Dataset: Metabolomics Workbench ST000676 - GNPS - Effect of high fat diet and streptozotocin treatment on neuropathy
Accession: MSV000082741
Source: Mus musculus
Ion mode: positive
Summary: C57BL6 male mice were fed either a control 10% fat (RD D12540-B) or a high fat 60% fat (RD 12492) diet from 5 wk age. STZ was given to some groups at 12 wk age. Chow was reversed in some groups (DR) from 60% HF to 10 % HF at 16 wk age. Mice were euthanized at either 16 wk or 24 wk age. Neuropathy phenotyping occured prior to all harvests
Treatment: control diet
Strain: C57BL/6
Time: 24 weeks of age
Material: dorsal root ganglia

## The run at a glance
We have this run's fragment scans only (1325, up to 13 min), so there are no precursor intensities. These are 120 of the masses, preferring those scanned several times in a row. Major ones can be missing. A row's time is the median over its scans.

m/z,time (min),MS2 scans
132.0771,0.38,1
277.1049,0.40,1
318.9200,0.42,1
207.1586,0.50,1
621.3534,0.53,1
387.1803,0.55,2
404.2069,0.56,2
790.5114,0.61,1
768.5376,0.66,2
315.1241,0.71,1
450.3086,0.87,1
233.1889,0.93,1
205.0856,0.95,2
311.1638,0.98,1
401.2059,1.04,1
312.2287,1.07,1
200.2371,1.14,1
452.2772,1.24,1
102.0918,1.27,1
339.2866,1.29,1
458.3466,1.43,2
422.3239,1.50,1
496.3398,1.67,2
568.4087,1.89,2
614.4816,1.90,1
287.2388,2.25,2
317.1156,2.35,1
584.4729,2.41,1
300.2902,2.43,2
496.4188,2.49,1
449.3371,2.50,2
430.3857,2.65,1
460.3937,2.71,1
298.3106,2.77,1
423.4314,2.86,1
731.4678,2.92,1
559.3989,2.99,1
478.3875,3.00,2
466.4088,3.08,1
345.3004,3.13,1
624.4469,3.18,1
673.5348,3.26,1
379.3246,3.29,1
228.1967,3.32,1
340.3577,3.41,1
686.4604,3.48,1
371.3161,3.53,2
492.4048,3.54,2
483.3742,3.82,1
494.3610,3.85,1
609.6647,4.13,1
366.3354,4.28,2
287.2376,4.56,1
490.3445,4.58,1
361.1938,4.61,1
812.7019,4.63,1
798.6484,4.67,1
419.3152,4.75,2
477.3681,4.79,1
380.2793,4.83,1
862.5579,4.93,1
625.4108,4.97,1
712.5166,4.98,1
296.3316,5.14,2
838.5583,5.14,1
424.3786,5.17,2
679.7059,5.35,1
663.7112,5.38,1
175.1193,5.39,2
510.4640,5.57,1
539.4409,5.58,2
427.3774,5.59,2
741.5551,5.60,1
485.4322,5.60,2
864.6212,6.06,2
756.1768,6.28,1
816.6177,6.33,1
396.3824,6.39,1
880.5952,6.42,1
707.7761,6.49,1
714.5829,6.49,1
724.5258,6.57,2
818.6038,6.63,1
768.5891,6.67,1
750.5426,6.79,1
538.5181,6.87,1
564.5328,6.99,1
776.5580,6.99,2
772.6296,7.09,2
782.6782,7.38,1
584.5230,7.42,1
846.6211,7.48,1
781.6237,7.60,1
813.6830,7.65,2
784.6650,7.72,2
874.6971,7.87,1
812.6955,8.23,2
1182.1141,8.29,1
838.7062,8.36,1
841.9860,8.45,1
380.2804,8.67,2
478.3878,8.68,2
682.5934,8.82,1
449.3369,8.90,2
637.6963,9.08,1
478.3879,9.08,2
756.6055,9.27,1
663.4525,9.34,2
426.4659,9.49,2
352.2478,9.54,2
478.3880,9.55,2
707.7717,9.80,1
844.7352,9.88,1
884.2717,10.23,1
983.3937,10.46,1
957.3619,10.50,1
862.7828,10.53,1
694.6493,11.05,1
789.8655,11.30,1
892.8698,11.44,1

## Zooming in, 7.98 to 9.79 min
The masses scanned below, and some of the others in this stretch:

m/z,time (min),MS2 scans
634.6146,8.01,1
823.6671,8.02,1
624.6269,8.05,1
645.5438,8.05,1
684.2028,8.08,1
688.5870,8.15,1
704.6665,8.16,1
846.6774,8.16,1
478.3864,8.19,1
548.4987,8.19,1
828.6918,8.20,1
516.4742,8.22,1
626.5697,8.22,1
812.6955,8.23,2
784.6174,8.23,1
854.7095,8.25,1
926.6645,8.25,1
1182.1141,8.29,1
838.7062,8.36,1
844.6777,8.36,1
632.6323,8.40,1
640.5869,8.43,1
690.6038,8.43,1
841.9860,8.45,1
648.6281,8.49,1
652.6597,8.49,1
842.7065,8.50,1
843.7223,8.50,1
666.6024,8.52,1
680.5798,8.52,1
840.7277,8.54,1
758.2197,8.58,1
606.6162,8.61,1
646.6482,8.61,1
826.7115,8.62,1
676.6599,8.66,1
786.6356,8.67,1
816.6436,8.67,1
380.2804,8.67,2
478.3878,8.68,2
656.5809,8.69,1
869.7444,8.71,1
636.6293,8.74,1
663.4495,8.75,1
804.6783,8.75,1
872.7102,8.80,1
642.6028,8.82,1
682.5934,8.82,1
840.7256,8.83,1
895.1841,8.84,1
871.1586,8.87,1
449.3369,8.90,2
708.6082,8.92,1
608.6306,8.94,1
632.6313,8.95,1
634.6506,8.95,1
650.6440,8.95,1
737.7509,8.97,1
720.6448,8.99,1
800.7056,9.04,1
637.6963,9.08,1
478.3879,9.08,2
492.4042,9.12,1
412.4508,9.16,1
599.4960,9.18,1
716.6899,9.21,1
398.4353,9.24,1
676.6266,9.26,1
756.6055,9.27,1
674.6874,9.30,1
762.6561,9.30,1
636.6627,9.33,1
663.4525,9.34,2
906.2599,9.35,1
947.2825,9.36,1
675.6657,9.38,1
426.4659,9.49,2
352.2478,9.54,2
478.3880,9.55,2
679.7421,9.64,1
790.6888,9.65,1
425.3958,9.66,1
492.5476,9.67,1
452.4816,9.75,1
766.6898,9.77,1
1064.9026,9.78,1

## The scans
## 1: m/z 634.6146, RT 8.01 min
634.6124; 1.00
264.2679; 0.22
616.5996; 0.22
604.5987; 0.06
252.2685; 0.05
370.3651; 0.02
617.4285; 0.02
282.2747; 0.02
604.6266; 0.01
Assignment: Ion formula C41H80NO3+; adduct and structure open. (p = 1.00). Class: Sphingolipids.
Peak assignments:
  252.2685 C17H34N+
  264.2679 C18H34N+
  616.5996 C41H78NO2+ (loss of H2O)
  634.6124 precursor

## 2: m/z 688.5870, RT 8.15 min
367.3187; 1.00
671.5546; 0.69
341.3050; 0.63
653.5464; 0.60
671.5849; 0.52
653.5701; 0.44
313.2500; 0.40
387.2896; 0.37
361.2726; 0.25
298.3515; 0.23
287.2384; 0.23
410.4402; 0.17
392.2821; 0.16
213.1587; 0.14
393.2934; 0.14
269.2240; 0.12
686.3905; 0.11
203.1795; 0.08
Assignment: Ion formula C43H78NO5+; adduct and structure open. (p = 0.97). Class: Glycerolipids.
Peak assignments:
  203.1795 C15H23+
  287.2384 C20H31O+
  341.3050 C21H41O3+
  361.2726 C23H37O3+
  367.3187 C23H43O3+
  387.2896 C25H39O3+
  392.2821 C23H38NO4+
  653.5464 C43H73O4+ (loss of H2O + NH3)
  653.5701 C43H75NO3+•
  671.5849 C43H77NO4+•

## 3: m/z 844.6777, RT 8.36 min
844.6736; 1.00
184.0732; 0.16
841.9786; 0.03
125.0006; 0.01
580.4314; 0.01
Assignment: Likely formula C48H94NO8P ([M+H]+, ion C48H95NO8P+). (p = 0.98). Class: Glycerophospholipids.
Peak assignments:
  125.0006 C2H6O4P+
  184.0732 C5H15NO4P+
  580.4314 C30H63NO7P+
  844.6736 precursor

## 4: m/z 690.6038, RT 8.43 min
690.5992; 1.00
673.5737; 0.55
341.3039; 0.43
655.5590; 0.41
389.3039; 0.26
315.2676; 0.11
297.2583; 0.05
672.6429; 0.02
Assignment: Likely formula C43H76O5 ([M+NH4]+, ion C43H80NO5+). (p = 1.00). Class: Glycerolipids.
Peak assignments:
  297.2583 C22H33+
  315.2676 C22H35O+
  341.3039 C21H41O3+
  389.3039 C25H41O3+
  673.5737 C43H77O5+ (loss of NH3)
  690.5992 precursor

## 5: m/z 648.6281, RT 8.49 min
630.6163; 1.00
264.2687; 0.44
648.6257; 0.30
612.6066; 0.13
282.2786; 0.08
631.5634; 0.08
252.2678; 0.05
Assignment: [M+H]+ of Cer 18:1;O2/24:1, C42H81NO3 (rule-based lipid annotation).
Peak assignments:
  252.2678 C17H34N+
  264.2687 C18H34N+
  282.2786 C18H36NO+
  612.6066 C42H78NO+ (loss of 2 H2O)
  630.6163 C42H80NO2+ (loss of H2O)
  648.6257 precursor

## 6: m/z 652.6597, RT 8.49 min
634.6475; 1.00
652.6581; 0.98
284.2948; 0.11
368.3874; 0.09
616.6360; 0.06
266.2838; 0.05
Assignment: C42H85NO3, seen as [M+H]+: Cer 42:0;O2. Sum composition; the individual chains are not resolved. Class: ceramide.
Peak assignments:
  266.2838 C18H36N+
  284.2948 C18H38NO+
  368.3874 C24H50NO+
  616.6360 C42H82NO+ (loss of 2 H2O)
  634.6475 C42H84NO2+ (loss of H2O)
  652.6581 precursor

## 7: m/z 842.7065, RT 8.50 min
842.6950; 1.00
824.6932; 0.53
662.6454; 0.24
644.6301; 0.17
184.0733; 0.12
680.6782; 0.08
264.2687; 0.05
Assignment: Likely formula C49H95NO9 ([M+H]+, ion C49H96NO9+). (p = 0.98). Class: Sphingolipids.
Peak assignments:
  264.2687 C18H34N+
  644.6301 C43H82NO2+ (loss of C6H14O7)
  662.6454 C43H84NO3+ (loss of C6H12O6)
  824.6932 C49H94NO8+ (loss of H2O)

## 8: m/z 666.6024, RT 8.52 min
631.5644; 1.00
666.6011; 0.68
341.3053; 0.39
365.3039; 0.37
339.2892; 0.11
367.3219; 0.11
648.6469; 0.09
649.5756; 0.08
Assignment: diacylglycerol; DG 18:0_20:2; C41H76O5; [M+NH4]+. Double-bond positions are not determined.
Peak assignments:
  339.2892 C21H39O3+
  341.3053 C21H41O3+
  365.3039 C23H41O3+
  367.3219 C23H43O3+
  631.5644 C41H75O4+ (loss of H2O + NH3)
  649.5756 C41H77O5+ (loss of NH3)
  666.6011 precursor

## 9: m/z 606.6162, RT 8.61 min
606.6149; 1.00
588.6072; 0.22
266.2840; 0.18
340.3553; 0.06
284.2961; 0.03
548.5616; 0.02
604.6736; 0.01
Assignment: Ion formula C40H80NO2+; adduct and structure open. (p = 1.00). Class: Sphingolipids.
Peak assignments:
  266.2840 C18H36N+
  284.2961 C18H38NO+
  340.3553 C22H46NO+
  588.6072 C40H78NO+ (loss of H2O)
  606.6149 precursor

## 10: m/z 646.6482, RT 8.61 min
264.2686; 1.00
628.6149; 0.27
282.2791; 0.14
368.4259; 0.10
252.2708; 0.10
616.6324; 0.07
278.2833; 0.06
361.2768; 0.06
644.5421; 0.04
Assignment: Ion formula C43H84NO2+; adduct and structure open. (p = 1.00). Class: Sphingolipids.
Peak assignments:
  264.2686 C18H34N+
  278.2833 C19H36N+
  282.2791 C18H36NO+
  368.4259 C25H54N+
  628.6149 C43H80O2+•

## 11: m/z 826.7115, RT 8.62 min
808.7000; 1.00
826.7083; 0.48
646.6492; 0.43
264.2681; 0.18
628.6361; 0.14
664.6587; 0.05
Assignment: Likely formula C49H95NO8 ([M+H]+, ion C49H96NO8+). (p = 0.99). Class: Sphingolipids.
Peak assignments:
  264.2681 C18H34N+
  628.6361 C43H82NO+ (loss of C6H14O7)
  646.6492 C43H84NO2+ (loss of C6H12O6)
  664.6587 C43H86NO3+ (loss of C6H10O5)
  808.7000 C49H94NO7+ (loss of H2O)
  826.7083 precursor

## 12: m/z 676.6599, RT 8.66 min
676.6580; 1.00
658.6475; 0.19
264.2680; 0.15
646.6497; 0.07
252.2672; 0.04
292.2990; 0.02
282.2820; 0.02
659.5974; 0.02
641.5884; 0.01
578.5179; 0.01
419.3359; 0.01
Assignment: The fragments point to ceramide: Cer 18:1;O2/26:1, C44H85NO3, [M+H]+.
Peak assignments:
  252.2672 C17H34N+
  264.2680 C18H34N+
  292.2990 C20H38N+
  646.6497 C43H84NO2+ (loss of CH2O)
  658.6475 C44H84NO2+ (loss of H2O)
  676.6580 precursor

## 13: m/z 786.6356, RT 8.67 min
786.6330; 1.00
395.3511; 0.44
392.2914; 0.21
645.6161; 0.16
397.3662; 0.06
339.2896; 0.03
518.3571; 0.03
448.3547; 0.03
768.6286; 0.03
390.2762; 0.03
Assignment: Likely formula C45H88NO7P ([M+H]+, ion C45H89NO7P+). (p = 1.00). Class: Glycerophospholipids.
Peak assignments:
  339.2896 C21H39O3+
  390.2762 C20H41NO4P+
  392.2914 C20H43NO4P+
  395.3511 C25H47O3+
  397.3662 C25H49O3+
  448.3547 C24H51NO4P+
  645.6161 C43H81O3+ (loss of C2H8NO4P)
  768.6286 C45H87NO6P+ (loss of H2O)
  786.6330 precursor

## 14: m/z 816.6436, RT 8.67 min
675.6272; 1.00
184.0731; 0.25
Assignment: The ion is best explained as C46H91NO8P+.
Peak assignments:
  184.0731 C5H15NO4P+
  675.6272 C44H83O4+ (loss of C2H8NO4P)

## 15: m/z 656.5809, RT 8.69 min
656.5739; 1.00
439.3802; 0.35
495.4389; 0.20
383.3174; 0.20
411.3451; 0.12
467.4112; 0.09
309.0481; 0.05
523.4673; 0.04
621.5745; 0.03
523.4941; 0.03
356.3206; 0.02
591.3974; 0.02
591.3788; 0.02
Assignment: Lipid: TG 36:0 (C39H74O6, [M+NH4]+).
Peak assignments:
  383.3174 C23H43O4+
  411.3451 C25H47O4+
  439.3802 C27H51O4+
  467.4112 C29H55O4+ (loss of C10H23NO2)
  495.4389 C31H59O4+ (loss of C8H19NO2)

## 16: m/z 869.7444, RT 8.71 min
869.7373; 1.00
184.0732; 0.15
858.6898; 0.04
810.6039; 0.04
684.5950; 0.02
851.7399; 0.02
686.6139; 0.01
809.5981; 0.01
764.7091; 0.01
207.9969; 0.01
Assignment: [M+H]+ of SM 46:2;O2, C51H101N2O6P (rule-based lipid annotation).
Peak assignments:
  184.0732 C5H15NO4P+
  851.7399 C51H100N2O5P+ (loss of H2O)
  869.7373 precursor

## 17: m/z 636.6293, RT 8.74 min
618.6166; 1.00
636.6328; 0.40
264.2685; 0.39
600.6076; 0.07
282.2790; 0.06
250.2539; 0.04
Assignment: Level 3: Cer 18:1;O2/23:0 | C41H81NO3 | [M+H]+.
Peak assignments:
  250.2539 C17H32N+
  264.2685 C18H34N+
  282.2790 C18H36NO+
  600.6076 C41H78NO+ (loss of 2 H2O)
  618.6166 C41H80NO2+ (loss of H2O)
  636.6328 precursor

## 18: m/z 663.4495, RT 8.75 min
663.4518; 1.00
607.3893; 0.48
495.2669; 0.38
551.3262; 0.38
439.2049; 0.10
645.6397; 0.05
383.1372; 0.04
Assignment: Neutral formula C42H63O4P ([M+H]+); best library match Tris(2,4-di-tert-butylphenyl)phosphate, SMILES C(C)(C)(C)c1cc(C(C)(C)C)ccc1OP(=O)(Oc1ccc(C(C)(C)C)cc1C(C)(C)C)Oc1ccc(C(C)(C)C)cc1C(C)(C)C. Belongs to Organic phosphoric acids and derivatives.
Peak assignments:
  439.2049 C26H32O4P+
  495.2669 C30H40O4P+ (loss of C12H24)
  551.3262 C34H48O4P+ (loss of C8H16)
  607.3893 C38H56O4P+ (loss of C4H8)
  663.4518 precursor

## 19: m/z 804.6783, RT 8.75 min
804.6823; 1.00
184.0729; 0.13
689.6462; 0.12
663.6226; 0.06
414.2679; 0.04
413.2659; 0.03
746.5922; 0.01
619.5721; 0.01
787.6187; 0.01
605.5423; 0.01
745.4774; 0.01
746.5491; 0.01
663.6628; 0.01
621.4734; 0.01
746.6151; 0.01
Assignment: [M+H]+ of PC O-38:0, C46H94NO7P (rule-based lipid annotation).
Peak assignments:
  184.0729 C5H15NO4P+
  413.2659 C19H42O7P+
  663.6628 C44H87O3+ (loss of C2H8NO4P)
  689.6462 C45H85O4+
  804.6823 precursor

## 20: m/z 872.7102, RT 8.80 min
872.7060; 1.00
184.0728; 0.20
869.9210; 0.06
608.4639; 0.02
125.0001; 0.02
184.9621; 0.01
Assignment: PC 42:1, C50H98NO8P, [M+H]+; phosphatidylcholine by its class-specific fragments.
Peak assignments:
  125.0001 C2H6O4P+
  184.0728 C5H15NO4P+
  608.4639 C32H67NO7P+
  872.7060 precursor

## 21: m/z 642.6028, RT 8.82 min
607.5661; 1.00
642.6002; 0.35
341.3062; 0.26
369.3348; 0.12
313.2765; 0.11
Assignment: Lipid: DG 36:0 (C39H76O5, [M+NH4]+).
Peak assignments:
  313.2765 C22H35N+•
  341.3062 C21H41O3+
  369.3348 C23H45O3+
  607.5661 C39H75O4+ (loss of H2O + NH3)
  642.6002 precursor

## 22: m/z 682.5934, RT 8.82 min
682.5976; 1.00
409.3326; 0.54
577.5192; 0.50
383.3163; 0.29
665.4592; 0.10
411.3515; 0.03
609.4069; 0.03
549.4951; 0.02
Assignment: Likely formula C41H76O6 ([M+NH4]+, ion C41H80NO6+). (p = 0.99). Class: Glycerolipids.
Peak assignments:
  383.3163 C23H43O4+
  409.3326 C25H45O4+
  577.5192 C37H69O4+ (loss of C4H11NO2)
  682.5976 precursor

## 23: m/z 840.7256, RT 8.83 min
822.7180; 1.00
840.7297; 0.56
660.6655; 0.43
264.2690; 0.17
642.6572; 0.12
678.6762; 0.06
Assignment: Likely formula C50H97NO8 ([M+H]+, ion C50H98NO8+). (p = 0.99). Class: Sphingolipids.
Peak assignments:
  264.2690 C18H34N+
  642.6572 C44H84NO+ (loss of C6H14O7)
  660.6655 C44H86NO2+ (loss of C6H12O6)
  678.6762 C44H88NO3+ (loss of C6H10O5)
  822.7180 C50H96NO7+ (loss of H2O)
  840.7297 precursor

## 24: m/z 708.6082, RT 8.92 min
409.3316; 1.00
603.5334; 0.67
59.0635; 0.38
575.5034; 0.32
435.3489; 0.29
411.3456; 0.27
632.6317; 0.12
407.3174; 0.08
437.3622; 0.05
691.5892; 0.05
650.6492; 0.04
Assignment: Level 3: TG 40:2 | C43H78O6 | [M+NH4]+.
Peak assignments:
  407.3174 C25H43O4+
  409.3316 C25H45O4+
  411.3456 C25H47O4+
  435.3489 C27H47O4+
  437.3622 C27H49O4+
  575.5034 C37H67O4+ (loss of C6H15NO2)
  603.5334 C39H71O4+ (loss of C4H11NO2)
  691.5892 C43H79O6+ (loss of NH3)

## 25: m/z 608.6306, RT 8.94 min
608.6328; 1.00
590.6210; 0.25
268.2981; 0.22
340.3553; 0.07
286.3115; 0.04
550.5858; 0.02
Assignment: Likely formula C40H81NO2 ([M+H]+, ion C40H82NO2+). (p = 1.00). Class: Fatty Acyls.
Peak assignments:
  286.3115 C18H40NO+
  340.3553 C22H46NO+
  590.6210 C40H80NO+ (loss of H2O)
  608.6328 precursor

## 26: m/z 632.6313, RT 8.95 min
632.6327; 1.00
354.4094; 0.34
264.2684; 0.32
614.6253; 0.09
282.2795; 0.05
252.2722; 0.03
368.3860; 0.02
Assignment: Ion formula C42H82NO2+; adduct and structure open. (p = 1.00). Class: Sphingolipids.
Peak assignments:
  264.2684 C18H34N+
  282.2795 C18H36NO+
  354.4094 C24H52N+
  614.6253 C42H80NO+ (loss of H2O)
  632.6327 precursor

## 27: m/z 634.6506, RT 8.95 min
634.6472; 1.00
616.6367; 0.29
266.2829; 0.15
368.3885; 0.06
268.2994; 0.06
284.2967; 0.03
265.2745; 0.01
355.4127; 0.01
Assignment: Ion formula C42H84NO2+; adduct and structure open. (p = 1.00).
Peak assignments:
  266.2829 C18H36N+
  268.2994 C18H38N+
  284.2967 C18H38NO+
  368.3885 C24H50NO+
  616.6367 C42H82NO+ (loss of H2O)
  634.6472 precursor

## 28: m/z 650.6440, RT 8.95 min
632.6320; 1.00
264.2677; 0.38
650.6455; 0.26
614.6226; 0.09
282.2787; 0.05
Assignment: Lipid: Cer 18:1;O2/24:0 (C42H83NO3, [M+H]+).
Peak assignments:
  264.2677 C18H34N+
  282.2787 C18H36NO+
  614.6226 C42H80NO+ (loss of 2 H2O)
  632.6320 C42H82NO2+ (loss of H2O)
  650.6455 precursor

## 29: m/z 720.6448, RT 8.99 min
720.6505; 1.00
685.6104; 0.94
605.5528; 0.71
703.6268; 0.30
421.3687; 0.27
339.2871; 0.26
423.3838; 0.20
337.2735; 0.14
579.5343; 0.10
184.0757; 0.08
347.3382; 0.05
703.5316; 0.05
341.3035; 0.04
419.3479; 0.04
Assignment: DG 42:3, C45H82O5, [M+NH4]+; diacylglycerol by its class-specific fragments.
Peak assignments:
  337.2735 C21H37O3+
  341.3035 C21H41O3+
  421.3687 C27H49O3+
  423.3838 C27H51O3+
  579.5343 C37H71O4+ (loss of C8H15NO)
  605.5528 C39H73O4+ (loss of C6H13NO)
  685.6104 C45H81O4+ (loss of H2O + NH3)
  703.6268 C45H83O5+ (loss of NH3)
  720.6505 precursor

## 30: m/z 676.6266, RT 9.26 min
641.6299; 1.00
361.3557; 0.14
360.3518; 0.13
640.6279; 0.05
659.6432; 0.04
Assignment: Likely inorganic or metal-containing ion. (p = 0.80)

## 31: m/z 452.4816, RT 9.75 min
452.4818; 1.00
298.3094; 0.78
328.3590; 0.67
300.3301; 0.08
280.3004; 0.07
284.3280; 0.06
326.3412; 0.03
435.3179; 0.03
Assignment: Ion formula C30H62NO+; adduct and structure open. (p = 0.94).
Peak assignments:
  280.3004 C19H38N+ (loss of C11H24O)
  298.3094 C19H40NO+ (loss of C11H22)
  326.3412 C21H44NO+ (loss of C9H18)
  328.3590 C21H46NO+ (loss of C9H16)
  452.4818 precursor

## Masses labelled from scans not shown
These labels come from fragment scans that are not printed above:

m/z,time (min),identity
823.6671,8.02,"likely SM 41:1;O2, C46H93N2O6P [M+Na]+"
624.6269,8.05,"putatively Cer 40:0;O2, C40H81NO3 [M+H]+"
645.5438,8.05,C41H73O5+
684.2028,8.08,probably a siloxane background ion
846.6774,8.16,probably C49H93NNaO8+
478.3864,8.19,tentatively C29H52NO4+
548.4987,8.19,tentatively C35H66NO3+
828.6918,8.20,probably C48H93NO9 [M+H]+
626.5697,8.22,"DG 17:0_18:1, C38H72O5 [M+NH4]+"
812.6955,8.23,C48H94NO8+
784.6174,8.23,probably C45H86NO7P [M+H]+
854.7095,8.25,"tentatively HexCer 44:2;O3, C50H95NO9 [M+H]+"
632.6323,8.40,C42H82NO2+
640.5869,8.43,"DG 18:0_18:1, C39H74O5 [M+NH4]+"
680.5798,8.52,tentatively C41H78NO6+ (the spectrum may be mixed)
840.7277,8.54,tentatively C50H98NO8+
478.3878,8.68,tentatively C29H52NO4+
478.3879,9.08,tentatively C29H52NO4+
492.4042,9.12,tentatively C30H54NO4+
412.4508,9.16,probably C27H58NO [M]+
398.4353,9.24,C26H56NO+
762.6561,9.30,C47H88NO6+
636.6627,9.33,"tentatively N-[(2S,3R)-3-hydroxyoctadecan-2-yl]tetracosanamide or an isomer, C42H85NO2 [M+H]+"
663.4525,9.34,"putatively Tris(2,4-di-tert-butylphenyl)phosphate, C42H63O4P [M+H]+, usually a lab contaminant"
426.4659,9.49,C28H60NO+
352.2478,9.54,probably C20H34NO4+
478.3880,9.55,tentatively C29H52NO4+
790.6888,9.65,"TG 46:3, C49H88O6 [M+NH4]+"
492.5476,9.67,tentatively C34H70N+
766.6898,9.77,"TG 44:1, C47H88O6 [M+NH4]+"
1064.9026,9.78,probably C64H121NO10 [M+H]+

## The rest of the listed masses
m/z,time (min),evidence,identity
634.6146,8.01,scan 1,C41H80NO3+
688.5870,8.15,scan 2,C43H78NO5+
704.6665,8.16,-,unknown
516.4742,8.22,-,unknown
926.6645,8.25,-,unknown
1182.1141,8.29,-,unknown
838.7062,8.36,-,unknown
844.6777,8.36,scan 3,probably C48H94NO8P [M+H]+
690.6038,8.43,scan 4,probably C43H76O5 [M+NH4]+
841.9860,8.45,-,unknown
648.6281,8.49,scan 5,"Cer 18:1;O2/24:1, C42H81NO3 [M+H]+"
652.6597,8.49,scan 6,"putatively Cer 42:0;O2, C42H85NO3 [M+H]+"
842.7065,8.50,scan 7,probably C49H95NO9 [M+H]+
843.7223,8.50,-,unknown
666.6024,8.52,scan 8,"DG 18:0_20:2, C41H76O5 [M+NH4]+"
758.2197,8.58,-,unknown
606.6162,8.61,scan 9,C40H80NO2+
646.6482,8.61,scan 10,C43H84NO2+
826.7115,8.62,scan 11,probably C49H95NO8 [M+H]+
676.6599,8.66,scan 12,"Cer 18:1;O2/26:1, C44H85NO3 [M+H]+"
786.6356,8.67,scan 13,probably C45H88NO7P [M+H]+
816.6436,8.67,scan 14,C46H91NO8P+
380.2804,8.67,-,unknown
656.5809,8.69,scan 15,"TG 36:0, C39H74O6 [M+NH4]+"
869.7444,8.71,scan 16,"SM 46:2;O2, C51H101N2O6P [M+H]+"
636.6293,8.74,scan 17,"Cer 18:1;O2/23:0, C41H81NO3 [M+H]+"
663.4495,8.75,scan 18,"putatively Tris(2,4-di-tert-butylphenyl)phosphate, C42H63O4P [M+H]+, usually a lab contaminant"
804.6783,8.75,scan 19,"PC O-38:0, C46H94NO7P [M+H]+"
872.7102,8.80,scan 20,"PC 42:1, C50H98NO8P [M+H]+"
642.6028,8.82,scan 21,"DG 36:0, C39H76O5 [M+NH4]+"
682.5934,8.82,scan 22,probably C41H76O6 [M+NH4]+
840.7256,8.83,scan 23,probably C50H97NO8 [M+H]+
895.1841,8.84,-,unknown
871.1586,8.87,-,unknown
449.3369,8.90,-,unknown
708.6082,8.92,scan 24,"TG 40:2, C43H78O6 [M+NH4]+"
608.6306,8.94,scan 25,probably C40H81NO2 [M+H]+
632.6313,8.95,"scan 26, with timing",probably [M+H-H2O]+ of the molecule that gives 650.6440 (Cer 18:1;O2/24:0)
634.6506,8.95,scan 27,C42H84NO2+
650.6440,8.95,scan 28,"Cer 18:1;O2/24:0, C42H83NO3 [M+H]+"
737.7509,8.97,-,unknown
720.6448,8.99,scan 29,"DG 42:3, C45H82O5 [M+NH4]+"
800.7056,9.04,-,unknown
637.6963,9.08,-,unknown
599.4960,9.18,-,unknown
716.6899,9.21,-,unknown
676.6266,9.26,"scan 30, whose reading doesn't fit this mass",unknown
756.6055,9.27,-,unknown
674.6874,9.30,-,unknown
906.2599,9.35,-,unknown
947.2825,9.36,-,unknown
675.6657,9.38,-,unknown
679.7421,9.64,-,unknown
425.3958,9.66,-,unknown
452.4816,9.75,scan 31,C30H62NO+

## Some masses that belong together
- At 8.95 min, 2 masses probably come from one molecule, Cer 18:1;O2/24:0 (C42H83NO3): 650.6440 [M+H]+ and 632.6313 [M+H-H2O]+.